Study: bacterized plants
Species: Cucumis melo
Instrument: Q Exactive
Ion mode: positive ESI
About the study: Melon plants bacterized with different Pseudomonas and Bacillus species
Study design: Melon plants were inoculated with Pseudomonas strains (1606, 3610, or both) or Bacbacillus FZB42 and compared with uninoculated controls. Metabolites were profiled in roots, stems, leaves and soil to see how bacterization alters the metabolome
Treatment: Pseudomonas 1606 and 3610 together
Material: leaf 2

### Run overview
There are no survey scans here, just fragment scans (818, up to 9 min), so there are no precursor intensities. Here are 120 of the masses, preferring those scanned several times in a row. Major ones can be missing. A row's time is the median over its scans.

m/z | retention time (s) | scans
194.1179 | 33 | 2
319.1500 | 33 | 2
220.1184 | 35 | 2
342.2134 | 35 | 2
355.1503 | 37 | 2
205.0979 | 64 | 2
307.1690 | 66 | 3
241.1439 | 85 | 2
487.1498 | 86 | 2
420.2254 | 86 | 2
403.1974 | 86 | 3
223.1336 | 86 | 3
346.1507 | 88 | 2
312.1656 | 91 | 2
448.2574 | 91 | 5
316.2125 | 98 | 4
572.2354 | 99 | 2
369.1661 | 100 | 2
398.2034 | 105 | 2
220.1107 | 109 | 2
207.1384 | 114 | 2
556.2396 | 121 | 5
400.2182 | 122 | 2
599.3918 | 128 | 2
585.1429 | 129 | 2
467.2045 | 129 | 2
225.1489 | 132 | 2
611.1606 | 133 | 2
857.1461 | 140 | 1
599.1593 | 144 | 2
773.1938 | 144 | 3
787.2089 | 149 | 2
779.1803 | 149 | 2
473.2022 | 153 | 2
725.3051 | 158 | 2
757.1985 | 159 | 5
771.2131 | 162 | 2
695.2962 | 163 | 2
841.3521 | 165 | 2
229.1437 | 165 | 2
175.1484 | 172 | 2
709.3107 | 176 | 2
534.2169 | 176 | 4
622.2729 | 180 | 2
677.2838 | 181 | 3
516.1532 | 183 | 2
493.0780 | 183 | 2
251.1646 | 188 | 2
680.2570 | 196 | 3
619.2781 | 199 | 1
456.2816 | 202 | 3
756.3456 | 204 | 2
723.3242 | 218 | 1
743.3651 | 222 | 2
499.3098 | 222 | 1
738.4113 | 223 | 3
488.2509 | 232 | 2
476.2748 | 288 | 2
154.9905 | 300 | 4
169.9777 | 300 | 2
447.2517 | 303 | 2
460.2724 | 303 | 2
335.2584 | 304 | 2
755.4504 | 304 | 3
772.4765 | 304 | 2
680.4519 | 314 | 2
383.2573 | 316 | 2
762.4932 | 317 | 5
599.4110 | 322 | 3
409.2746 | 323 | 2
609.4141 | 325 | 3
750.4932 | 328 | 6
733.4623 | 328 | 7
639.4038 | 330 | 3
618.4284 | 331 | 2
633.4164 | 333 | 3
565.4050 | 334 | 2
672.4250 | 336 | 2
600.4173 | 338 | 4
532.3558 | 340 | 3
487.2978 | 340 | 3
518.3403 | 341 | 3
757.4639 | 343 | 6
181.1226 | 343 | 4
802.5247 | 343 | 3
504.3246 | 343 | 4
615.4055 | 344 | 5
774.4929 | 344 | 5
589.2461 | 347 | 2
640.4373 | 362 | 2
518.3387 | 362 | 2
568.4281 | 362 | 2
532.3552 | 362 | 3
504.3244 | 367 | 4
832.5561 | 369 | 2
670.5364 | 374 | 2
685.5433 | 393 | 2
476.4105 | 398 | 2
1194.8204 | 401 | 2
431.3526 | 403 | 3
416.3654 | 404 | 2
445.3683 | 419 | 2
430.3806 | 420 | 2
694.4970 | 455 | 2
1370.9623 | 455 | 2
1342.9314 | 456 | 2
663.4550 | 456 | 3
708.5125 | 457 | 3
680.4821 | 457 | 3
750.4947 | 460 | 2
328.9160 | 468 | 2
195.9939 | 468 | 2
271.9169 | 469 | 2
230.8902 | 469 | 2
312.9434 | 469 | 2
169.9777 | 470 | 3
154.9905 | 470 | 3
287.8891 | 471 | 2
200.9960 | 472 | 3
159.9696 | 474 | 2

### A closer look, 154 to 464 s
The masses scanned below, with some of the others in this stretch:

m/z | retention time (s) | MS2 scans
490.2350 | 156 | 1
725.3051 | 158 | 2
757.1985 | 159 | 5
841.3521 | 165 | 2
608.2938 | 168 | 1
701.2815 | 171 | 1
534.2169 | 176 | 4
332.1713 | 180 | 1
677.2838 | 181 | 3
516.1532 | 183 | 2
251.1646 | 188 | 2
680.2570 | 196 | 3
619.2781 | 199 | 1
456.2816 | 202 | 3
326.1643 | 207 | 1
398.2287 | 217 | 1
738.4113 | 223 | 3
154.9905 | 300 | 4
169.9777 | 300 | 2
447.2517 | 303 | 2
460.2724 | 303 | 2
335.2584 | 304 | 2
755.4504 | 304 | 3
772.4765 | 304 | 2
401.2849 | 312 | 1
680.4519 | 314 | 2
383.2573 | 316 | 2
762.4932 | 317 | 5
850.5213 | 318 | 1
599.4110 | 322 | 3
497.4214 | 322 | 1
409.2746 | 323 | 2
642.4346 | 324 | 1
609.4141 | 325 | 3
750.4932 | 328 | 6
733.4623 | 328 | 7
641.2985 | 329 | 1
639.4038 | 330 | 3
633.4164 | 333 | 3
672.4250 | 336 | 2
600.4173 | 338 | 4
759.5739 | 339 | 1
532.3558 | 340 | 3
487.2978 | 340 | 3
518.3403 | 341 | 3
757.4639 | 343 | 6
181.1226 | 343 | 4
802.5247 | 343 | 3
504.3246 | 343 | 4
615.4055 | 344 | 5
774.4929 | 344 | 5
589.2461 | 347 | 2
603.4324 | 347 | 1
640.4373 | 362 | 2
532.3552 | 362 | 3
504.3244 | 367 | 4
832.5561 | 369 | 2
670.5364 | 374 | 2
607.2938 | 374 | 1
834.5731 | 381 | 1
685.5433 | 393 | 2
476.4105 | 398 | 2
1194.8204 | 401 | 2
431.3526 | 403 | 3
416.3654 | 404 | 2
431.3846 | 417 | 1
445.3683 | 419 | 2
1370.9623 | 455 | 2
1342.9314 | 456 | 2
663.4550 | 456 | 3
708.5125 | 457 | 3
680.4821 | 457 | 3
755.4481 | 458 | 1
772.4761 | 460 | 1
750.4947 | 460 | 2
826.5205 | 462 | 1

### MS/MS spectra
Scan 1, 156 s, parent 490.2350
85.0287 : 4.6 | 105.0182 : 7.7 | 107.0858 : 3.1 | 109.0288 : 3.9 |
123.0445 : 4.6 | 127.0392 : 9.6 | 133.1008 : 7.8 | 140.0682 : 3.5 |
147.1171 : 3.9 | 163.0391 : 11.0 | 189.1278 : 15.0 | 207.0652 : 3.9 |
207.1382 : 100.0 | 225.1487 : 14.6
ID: By mass alone: 127.0392 C6H7O3+, 105.0182 C3H5O4+.

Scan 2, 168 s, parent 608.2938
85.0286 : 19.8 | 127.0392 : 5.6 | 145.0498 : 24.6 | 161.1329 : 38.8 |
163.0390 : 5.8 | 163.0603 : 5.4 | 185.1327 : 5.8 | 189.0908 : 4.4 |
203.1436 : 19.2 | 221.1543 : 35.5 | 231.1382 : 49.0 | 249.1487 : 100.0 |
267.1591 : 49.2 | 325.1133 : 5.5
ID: Ranked ion formulas (unconfirmed): C27H46NO14+ 0.44. By mass alone: 163.0603 C6H11O5+, 161.1329 C12H17+, 145.0498 C6H9O4+, 127.0392 C6H7O3+, 85.0286 C4H5O2+.

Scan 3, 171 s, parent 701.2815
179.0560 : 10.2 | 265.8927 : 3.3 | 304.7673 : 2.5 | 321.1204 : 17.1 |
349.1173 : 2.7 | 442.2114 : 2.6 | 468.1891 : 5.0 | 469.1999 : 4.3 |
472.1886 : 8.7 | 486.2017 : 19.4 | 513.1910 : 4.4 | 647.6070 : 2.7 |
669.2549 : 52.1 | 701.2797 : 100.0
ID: C35H42N4NaO10+; most likely C35H42N4O10 as [M+Na]+. No structure assigned. Likely class: Tetrapyrroles and derivatives. This scan alone may not settle the call.
Chance of each structure for C35H42N4O10 [M+Na]+: Hv-NCC-1, COC(=O)C1C(=O)c2c([nH]c(Cc3[nH]c(C=O)c(C)c3CCO)c2C)C1c1[nH]c(CC2NC(=O)C(C(O)CO)=C2C)c(C)c1CCC(=O)O (0.33); something else (0.67)
Peaks: m/z 701.2797 C35H42N4NaO10+ (precursor); m/z 669.2549 C34H38N4NaO9+ (loss of CH4O); m/z 469.1999 C28H30NaO5+; m/z 468.1891 C26H27N3NaO4+; m/z 442.2114 C25H29N3NaO3+; m/z 349.1173 C18H18N2NaO4+; m/z 321.1204 C14H17N4O5+

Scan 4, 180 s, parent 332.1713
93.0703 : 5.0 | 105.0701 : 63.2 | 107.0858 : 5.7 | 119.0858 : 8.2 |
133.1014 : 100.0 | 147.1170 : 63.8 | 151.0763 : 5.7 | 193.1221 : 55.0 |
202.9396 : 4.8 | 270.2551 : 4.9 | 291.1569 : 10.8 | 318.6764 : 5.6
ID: Ranked ion formulas (unconfirmed): C15H26NO7+ 0.79. Under C15H26NO7+: fragments: 193.1221 C12H17O2+, 151.0763 C9H11O2+, 147.1170 C11H15+, 133.1014 C10H13+, 119.0858 C9H11+, 107.0858 C8H11+, 105.0701 C8H9+, 93.0703 C7H9+.

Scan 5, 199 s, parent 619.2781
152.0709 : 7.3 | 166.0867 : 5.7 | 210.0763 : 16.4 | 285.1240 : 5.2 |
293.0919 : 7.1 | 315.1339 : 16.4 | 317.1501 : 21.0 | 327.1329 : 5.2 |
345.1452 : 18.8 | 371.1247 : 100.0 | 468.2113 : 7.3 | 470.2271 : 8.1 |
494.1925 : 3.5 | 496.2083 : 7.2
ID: By mass alone: 166.0867 C9H12NO2+, 152.0709 C8H10NO2+.

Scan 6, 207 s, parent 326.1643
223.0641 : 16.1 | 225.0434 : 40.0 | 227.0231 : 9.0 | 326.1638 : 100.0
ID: Reads as siloxane background ion.

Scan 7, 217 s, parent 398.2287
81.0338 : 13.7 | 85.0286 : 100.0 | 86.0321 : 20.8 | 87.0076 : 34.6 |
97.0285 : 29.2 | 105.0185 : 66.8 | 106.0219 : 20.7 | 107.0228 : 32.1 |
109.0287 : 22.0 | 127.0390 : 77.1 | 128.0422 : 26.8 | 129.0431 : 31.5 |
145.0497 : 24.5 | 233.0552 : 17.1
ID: By mass alone: 145.0497 C6H9O4+, 127.0390 C6H7O3+, 109.0287 C6H5O2+, 105.0185 C3H5O4+, 97.0285 C5H5O2+, 87.0076 C3H3O3+, 85.0286 C4H5O2+, 81.0338 C5H5O+.

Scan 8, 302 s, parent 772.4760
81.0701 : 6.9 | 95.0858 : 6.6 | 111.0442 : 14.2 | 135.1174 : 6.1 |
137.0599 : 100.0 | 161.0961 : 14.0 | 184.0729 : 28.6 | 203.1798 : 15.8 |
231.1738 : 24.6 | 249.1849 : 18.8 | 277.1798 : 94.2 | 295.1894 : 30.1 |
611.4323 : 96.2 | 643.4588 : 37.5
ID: By mass alone: 137.0599 C8H9O2+, 135.1174 C10H15+, 111.0442 C6H7O2+, 95.0858 C7H11+, 81.0701 C6H9+.

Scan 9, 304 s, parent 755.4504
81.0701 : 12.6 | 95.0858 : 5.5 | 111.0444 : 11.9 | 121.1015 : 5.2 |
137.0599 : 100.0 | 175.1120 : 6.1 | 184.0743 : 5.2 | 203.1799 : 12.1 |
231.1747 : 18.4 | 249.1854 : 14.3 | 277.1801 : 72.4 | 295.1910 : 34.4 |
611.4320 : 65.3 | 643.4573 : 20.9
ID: Ranked ion formulas (unconfirmed): C45H64NaO8+ 0.17. By mass alone: 121.1015 C9H13+, 111.0444 C6H7O2+, 95.0858 C7H11+, 81.0701 C6H9+.

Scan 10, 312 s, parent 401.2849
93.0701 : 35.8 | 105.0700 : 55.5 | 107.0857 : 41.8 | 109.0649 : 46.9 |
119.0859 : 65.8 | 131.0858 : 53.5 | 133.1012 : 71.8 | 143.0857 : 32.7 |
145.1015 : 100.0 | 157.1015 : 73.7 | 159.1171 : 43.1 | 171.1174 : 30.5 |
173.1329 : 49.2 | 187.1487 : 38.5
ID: Ranked ion formulas (unconfirmed): C29H37O+ 0.90. Under C29H37O+: assigned ions: 187.1487 C14H19+, 173.1329 C13H17+, 171.1174 C13H15+, 159.1171 C12H15+, 157.1015 C12H13+, 145.1015 C11H13+, 143.0857 C11H11+, 133.1012 C10H13+, 131.0858 C10H11+, 119.0859 C9H11+, 109.0649 C7H9O+, 107.0857 C8H11+, 105.0700 C8H9+, 93.0701 C7H9+.

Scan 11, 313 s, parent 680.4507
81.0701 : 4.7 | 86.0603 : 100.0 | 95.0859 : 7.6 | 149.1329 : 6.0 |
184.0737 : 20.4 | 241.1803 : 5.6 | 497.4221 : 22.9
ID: Best ion formula, uncertain: C34H67NO10P+. This ion alone may not settle the call.
Peaks: m/z 497.4221 C30H57O5+; m/z 241.1803 C14H25O3+; m/z 184.0737 C5H15NO4P+; m/z 149.1329 C11H17+; m/z 95.0859 C7H11+; m/z 86.0603 C4H8NO+; m/z 81.0701 C6H9+

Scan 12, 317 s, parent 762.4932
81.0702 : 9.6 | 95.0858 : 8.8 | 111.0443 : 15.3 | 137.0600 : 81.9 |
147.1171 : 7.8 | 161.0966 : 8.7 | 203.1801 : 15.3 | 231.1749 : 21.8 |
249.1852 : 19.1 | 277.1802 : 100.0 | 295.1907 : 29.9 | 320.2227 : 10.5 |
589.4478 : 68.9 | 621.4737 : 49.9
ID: Precursor loses C2H8NO4P to 621.4737. By mass alone: 147.1171 C11H15+, 137.0600 C8H9O2+, 111.0443 C6H7O2+, 95.0858 C7H11+, 81.0702 C6H9+.

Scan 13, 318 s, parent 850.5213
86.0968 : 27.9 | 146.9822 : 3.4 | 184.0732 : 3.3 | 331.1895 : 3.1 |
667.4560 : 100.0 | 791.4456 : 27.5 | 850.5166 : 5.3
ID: C44H78NNaO11P+; most likely C44H78NO11P as [M+Na]+. No structure assigned. Likely class: Glycerophospholipids.
Chance of each structure for C44H78NO11P [M+Na]+: CCCCCC=CCC1C(=CC2OC2CCCC(=O)OC(COC(=O)CCCCCCCCCCCCCCC)COP(=O)([O-])OCC[N+](C)(C)C)C(=O)CC1O (0.25); CCCCCC=CCC=CCCCCCCCC(=O)OCC(COP(=O)([O-])OCC[N+](C)(C)C)OC(=O)CC=CCC1C(O)CC(O)C1C=CC(O)CCCCC (0.07); CCCCCC=CCC=CCCCCCCCC(=O)OC(COC(=O)CC=CCC1C(O)CC(O)C1C=CC(O)CCCCC)COP(=O)([O-])OCC[N+](C)(C)C (0.06); something else (0.62)
Peaks: m/z 850.5166 C44H78NNaO11P+ (precursor); m/z 791.4456 C41H69NaO11P+ (loss of C3H9N); m/z 86.0968 C5H12N+

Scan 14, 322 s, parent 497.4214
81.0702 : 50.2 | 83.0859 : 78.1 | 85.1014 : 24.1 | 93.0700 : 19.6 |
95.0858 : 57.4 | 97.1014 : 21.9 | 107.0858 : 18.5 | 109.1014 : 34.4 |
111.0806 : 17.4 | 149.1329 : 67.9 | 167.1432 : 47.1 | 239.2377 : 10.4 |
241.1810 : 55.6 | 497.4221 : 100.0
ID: Best ion formula, uncertain: C30H57O5+.
Peaks: m/z 497.4221 C30H57O5+ (precursor); m/z 241.1810 C14H25O3+; m/z 239.2377 C16H31O+; m/z 167.1432 C11H19O+; m/z 149.1329 C11H17+; m/z 111.0806 C7H11O+; m/z 109.1014 C8H13+; m/z 107.0858 C8H11+; m/z 97.1014 C7H13+; m/z 95.0858 C7H11+; m/z 93.0700 C7H9+; m/z 85.1014 C6H13+; m/z 83.0859 C6H11+; m/z 81.0702 C6H9+

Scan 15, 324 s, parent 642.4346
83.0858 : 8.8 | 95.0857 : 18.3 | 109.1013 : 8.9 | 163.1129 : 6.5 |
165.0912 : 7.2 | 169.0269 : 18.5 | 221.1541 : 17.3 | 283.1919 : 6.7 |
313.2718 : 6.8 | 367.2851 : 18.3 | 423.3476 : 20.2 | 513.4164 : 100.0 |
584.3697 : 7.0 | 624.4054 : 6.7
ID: By mass alone: 109.1013 C8H13+, 95.0857 C7H11+, 83.0858 C6H11+.

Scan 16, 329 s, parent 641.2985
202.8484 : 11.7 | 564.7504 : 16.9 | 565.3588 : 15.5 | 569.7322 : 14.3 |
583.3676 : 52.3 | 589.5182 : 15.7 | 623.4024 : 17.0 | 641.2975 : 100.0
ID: The ion is C36H41N4O7+. This scan alone may not settle the call.

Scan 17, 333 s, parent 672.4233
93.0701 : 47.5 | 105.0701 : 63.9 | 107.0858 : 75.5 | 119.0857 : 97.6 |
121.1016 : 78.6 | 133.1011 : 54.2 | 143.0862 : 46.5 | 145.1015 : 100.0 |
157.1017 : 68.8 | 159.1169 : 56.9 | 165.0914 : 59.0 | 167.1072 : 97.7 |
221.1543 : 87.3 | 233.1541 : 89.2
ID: Ranked ion formulas (unconfirmed): C37H58N3O8+ 0.46. By mass alone: 167.1072 C10H15O2+, 165.0914 C10H13O2+, 159.1169 C12H15+, 157.1017 C12H13+, 145.1015 C11H13+, 143.0862 C11H11+, 133.1011 C10H13+, 121.1016 C9H13+, 119.0857 C9H11+, 107.0858 C8H11+, 105.0701 C8H9+, 93.0701 C7H9+.

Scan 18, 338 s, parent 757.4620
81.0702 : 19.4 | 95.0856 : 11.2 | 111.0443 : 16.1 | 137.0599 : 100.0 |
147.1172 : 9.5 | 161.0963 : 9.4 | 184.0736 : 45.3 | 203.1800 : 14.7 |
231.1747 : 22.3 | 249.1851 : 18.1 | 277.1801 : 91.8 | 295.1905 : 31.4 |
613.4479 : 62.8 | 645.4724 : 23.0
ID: By mass alone: 147.1172 C11H15+, 137.0599 C8H9O2+, 111.0443 C6H7O2+, 95.0856 C7H11+, 81.0702 C6H9+.

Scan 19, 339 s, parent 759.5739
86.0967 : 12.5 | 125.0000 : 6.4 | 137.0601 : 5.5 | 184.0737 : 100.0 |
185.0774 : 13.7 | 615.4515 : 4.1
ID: [M+H]+ of PC 34:2, C42H80NO8P. What was isolated is the M+1 isotope of that ion.

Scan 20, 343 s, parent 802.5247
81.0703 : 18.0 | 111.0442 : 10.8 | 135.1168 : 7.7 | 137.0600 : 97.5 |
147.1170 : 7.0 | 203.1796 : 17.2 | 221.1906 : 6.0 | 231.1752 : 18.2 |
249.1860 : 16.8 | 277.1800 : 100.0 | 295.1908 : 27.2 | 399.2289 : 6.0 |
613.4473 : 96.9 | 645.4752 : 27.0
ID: By mass alone: 147.1170 C11H15+, 137.0600 C8H9O2+, 135.1168 C10H15+, 111.0442 C6H7O2+, 81.0703 C6H9+.

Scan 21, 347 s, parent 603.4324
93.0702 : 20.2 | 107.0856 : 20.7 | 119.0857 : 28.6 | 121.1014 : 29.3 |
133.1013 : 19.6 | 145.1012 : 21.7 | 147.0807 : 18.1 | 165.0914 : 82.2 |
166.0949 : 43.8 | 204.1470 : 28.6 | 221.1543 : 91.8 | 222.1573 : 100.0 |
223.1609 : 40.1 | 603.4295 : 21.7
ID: By mass alone: 165.0914 C10H13O2+, 145.1012 C11H13+, 133.1013 C10H13+, 121.1014 C9H13+, 119.0857 C9H11+, 107.0856 C8H11+, 93.0702 C7H9+.

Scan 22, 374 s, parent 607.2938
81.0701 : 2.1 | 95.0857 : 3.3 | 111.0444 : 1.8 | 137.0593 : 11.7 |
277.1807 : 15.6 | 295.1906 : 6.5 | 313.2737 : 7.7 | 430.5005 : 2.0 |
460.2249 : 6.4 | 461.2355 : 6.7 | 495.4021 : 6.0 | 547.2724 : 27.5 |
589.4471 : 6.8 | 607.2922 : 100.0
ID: Best ion formula, uncertain: C36H39N4O5+.
Chance of each structure for C36H38N4O5 [M+H]+: C=CC1=C(C)c2cc3nc(c4c5[nH]c(cc6[nH]c(cc1n2)c(C)c6CC)c(C)c5C(=O)OC(=O)C4)C(CCCOC(C)=O)C3C (0.11); CCC1=C(C)C2=NC1=CC1=NC3=C(CC(=O)C3=C1C)C1=NC(=CC3=NC(=C2)C(C(C)OC(C)=O)=C3C)C(C)C1CCC(=O)OC (in silico) (0.05); C=Cc1c(C)c2cc3nc(c4c5[nH]c(cc6nc(cc1[nH]2)C(C)=C6CC)c(C)c5=C(O)C4C(=O)OC)C(CCC(=O)OC)C=3C (0.05); something else (0.79)
Peaks: m/z 607.2922 C36H39N4O5+ (precursor); m/z 547.2724 C34H35N4O3+ (loss of C2H4O2); m/z 460.2249 C27H30N3O4+; m/z 295.1906 C17H27O4+; m/z 277.1807 C17H25O3+; m/z 137.0593 C8H9O2+; m/z 111.0444 C6H7O2+; m/z 95.0857 C7H11+; m/z 81.0701 C6H9+

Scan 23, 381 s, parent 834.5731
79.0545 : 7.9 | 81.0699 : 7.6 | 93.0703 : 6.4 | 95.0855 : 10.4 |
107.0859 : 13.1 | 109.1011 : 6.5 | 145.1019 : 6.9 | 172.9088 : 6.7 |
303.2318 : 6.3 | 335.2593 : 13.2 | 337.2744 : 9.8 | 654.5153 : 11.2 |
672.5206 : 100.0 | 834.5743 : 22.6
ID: Precursor loses C6H10O5 to 672.5206. By mass alone: 145.1019 C11H13+, 109.1011 C8H13+, 107.0859 C8H11+, 95.0855 C7H11+, 93.0703 C7H9+, 81.0699 C6H9+, 79.0545 C6H7+.

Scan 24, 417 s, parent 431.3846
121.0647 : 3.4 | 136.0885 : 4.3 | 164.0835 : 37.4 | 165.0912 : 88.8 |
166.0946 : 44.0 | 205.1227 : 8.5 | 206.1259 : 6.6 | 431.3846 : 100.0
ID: Ranked ion formulas (unconfirmed): C24H51N2O4+ 0.72. Under C24H51N2O4+: assigned product ions: 205.1227 C13H17O2+, 165.0912 C10H13O2+.

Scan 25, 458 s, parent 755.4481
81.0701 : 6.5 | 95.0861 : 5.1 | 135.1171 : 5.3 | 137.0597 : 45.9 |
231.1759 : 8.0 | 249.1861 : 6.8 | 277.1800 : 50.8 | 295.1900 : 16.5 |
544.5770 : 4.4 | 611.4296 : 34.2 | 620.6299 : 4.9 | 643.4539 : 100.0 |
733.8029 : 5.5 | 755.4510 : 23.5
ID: By mass alone: 135.1171 C10H15+, 95.0861 C7H11+, 81.0701 C6H9+.

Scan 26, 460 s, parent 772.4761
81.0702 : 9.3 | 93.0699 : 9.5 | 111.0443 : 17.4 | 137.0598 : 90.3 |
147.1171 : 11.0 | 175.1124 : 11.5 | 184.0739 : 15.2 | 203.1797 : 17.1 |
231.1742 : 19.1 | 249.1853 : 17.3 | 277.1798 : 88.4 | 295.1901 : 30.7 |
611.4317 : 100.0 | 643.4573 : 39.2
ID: By mass alone: 147.1171 C11H15+, 111.0443 C6H7O2+, 93.0699 C7H9+, 81.0702 C6H9+.

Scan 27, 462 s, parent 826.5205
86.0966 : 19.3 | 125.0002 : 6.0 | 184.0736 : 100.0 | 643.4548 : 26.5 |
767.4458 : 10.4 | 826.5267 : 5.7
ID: Precursor loses C3H9N to 767.4458. By mass alone: 86.0966 C5H12N+.

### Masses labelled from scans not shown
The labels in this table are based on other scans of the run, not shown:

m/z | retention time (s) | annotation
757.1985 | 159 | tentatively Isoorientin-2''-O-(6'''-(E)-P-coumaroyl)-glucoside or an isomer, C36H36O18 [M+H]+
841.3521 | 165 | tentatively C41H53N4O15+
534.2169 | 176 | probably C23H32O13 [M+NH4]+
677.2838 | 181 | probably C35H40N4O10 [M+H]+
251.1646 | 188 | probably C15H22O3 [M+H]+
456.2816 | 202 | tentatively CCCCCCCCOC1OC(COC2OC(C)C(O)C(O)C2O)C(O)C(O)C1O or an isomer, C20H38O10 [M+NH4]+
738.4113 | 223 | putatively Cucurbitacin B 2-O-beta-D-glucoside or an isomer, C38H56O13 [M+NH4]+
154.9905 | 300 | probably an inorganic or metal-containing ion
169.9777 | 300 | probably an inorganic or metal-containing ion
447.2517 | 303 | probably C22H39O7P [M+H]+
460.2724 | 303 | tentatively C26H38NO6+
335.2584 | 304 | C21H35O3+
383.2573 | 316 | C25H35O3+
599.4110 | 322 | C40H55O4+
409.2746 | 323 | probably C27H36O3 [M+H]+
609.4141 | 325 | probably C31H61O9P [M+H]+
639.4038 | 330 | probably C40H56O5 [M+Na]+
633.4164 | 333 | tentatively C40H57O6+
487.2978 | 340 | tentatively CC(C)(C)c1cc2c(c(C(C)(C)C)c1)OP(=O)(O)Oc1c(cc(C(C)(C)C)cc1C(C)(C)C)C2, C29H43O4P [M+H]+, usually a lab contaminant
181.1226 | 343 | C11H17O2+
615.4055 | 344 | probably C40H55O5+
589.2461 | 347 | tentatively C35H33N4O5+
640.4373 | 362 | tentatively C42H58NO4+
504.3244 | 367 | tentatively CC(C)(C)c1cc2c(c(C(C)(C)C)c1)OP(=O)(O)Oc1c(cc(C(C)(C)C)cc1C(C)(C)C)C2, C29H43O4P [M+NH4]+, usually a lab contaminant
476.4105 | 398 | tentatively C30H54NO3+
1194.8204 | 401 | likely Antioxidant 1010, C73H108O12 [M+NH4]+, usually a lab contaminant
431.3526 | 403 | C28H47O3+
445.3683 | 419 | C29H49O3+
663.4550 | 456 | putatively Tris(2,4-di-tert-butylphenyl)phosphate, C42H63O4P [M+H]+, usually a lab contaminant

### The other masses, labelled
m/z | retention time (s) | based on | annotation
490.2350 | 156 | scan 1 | no label
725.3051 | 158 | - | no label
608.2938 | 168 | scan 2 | no label
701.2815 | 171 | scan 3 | probably C35H42N4O10 [M+Na]+
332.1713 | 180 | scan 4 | no label
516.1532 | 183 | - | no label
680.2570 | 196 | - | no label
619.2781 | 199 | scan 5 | no label
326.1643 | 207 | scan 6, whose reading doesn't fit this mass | no label
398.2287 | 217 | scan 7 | no label
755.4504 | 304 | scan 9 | no label
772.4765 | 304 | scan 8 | no label
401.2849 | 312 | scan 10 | no label
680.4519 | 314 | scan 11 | tentatively C34H67NO10P+
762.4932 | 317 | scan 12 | no label
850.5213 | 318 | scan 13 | probably C44H78NO11P [M+Na]+
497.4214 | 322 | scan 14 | tentatively C30H57O5+
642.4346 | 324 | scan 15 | no label
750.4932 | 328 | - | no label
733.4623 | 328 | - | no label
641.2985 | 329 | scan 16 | probably C36H41N4O7+
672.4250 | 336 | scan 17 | no label
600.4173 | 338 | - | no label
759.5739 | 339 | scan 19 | perhaps an isotope peak of C42H81NO8P+
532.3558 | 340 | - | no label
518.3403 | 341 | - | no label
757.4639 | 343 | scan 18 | no label
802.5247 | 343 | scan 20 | no label
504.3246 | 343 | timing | probably [M+NH4]+ of the molecule that gives 487.2978 (C29H43O4P), usually a lab contaminant
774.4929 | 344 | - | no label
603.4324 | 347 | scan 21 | no label
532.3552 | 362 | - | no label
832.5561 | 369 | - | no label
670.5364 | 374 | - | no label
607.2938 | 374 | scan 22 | tentatively C36H39N4O5+
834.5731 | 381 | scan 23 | no label
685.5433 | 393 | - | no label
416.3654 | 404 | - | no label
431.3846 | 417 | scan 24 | no label
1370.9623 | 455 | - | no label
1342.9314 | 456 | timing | probably [2M+NH4]+ of the molecule that gives 663.4550 (putatively Tris(2,4-di-tert-butylphenyl)phosphate), usually a lab contaminant
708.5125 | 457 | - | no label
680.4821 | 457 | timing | probably [M+NH4]+ of the molecule that gives 663.4550 (putatively Tris(2,4-di-tert-butylphenyl)phosphate), usually a lab contaminant
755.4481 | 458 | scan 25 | no label
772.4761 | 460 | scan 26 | no label
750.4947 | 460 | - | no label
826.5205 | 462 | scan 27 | no label

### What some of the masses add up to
- At 340 s, 2 masses probably come from one molecule, tentatively CC(C)(C)c1cc2c(c(C(C)(C)C)c1)OP(=O)(O)Oc1c(cc(C(C)(C)C)cc1C(C)(C)C)C2 (C29H43O4P), usually a lab contaminant: 487.2978 [M+H]+ and 504.3246 [M+NH4]+.
- At 456 s, 3 masses probably come from one molecule, putatively Tris(2,4-di-tert-butylphenyl)phosphate (C42H63O4P), usually a lab contaminant: 663.4550 [M+H]+, 680.4821 [M+NH4]+ and 1342.9314 [2M+NH4]+.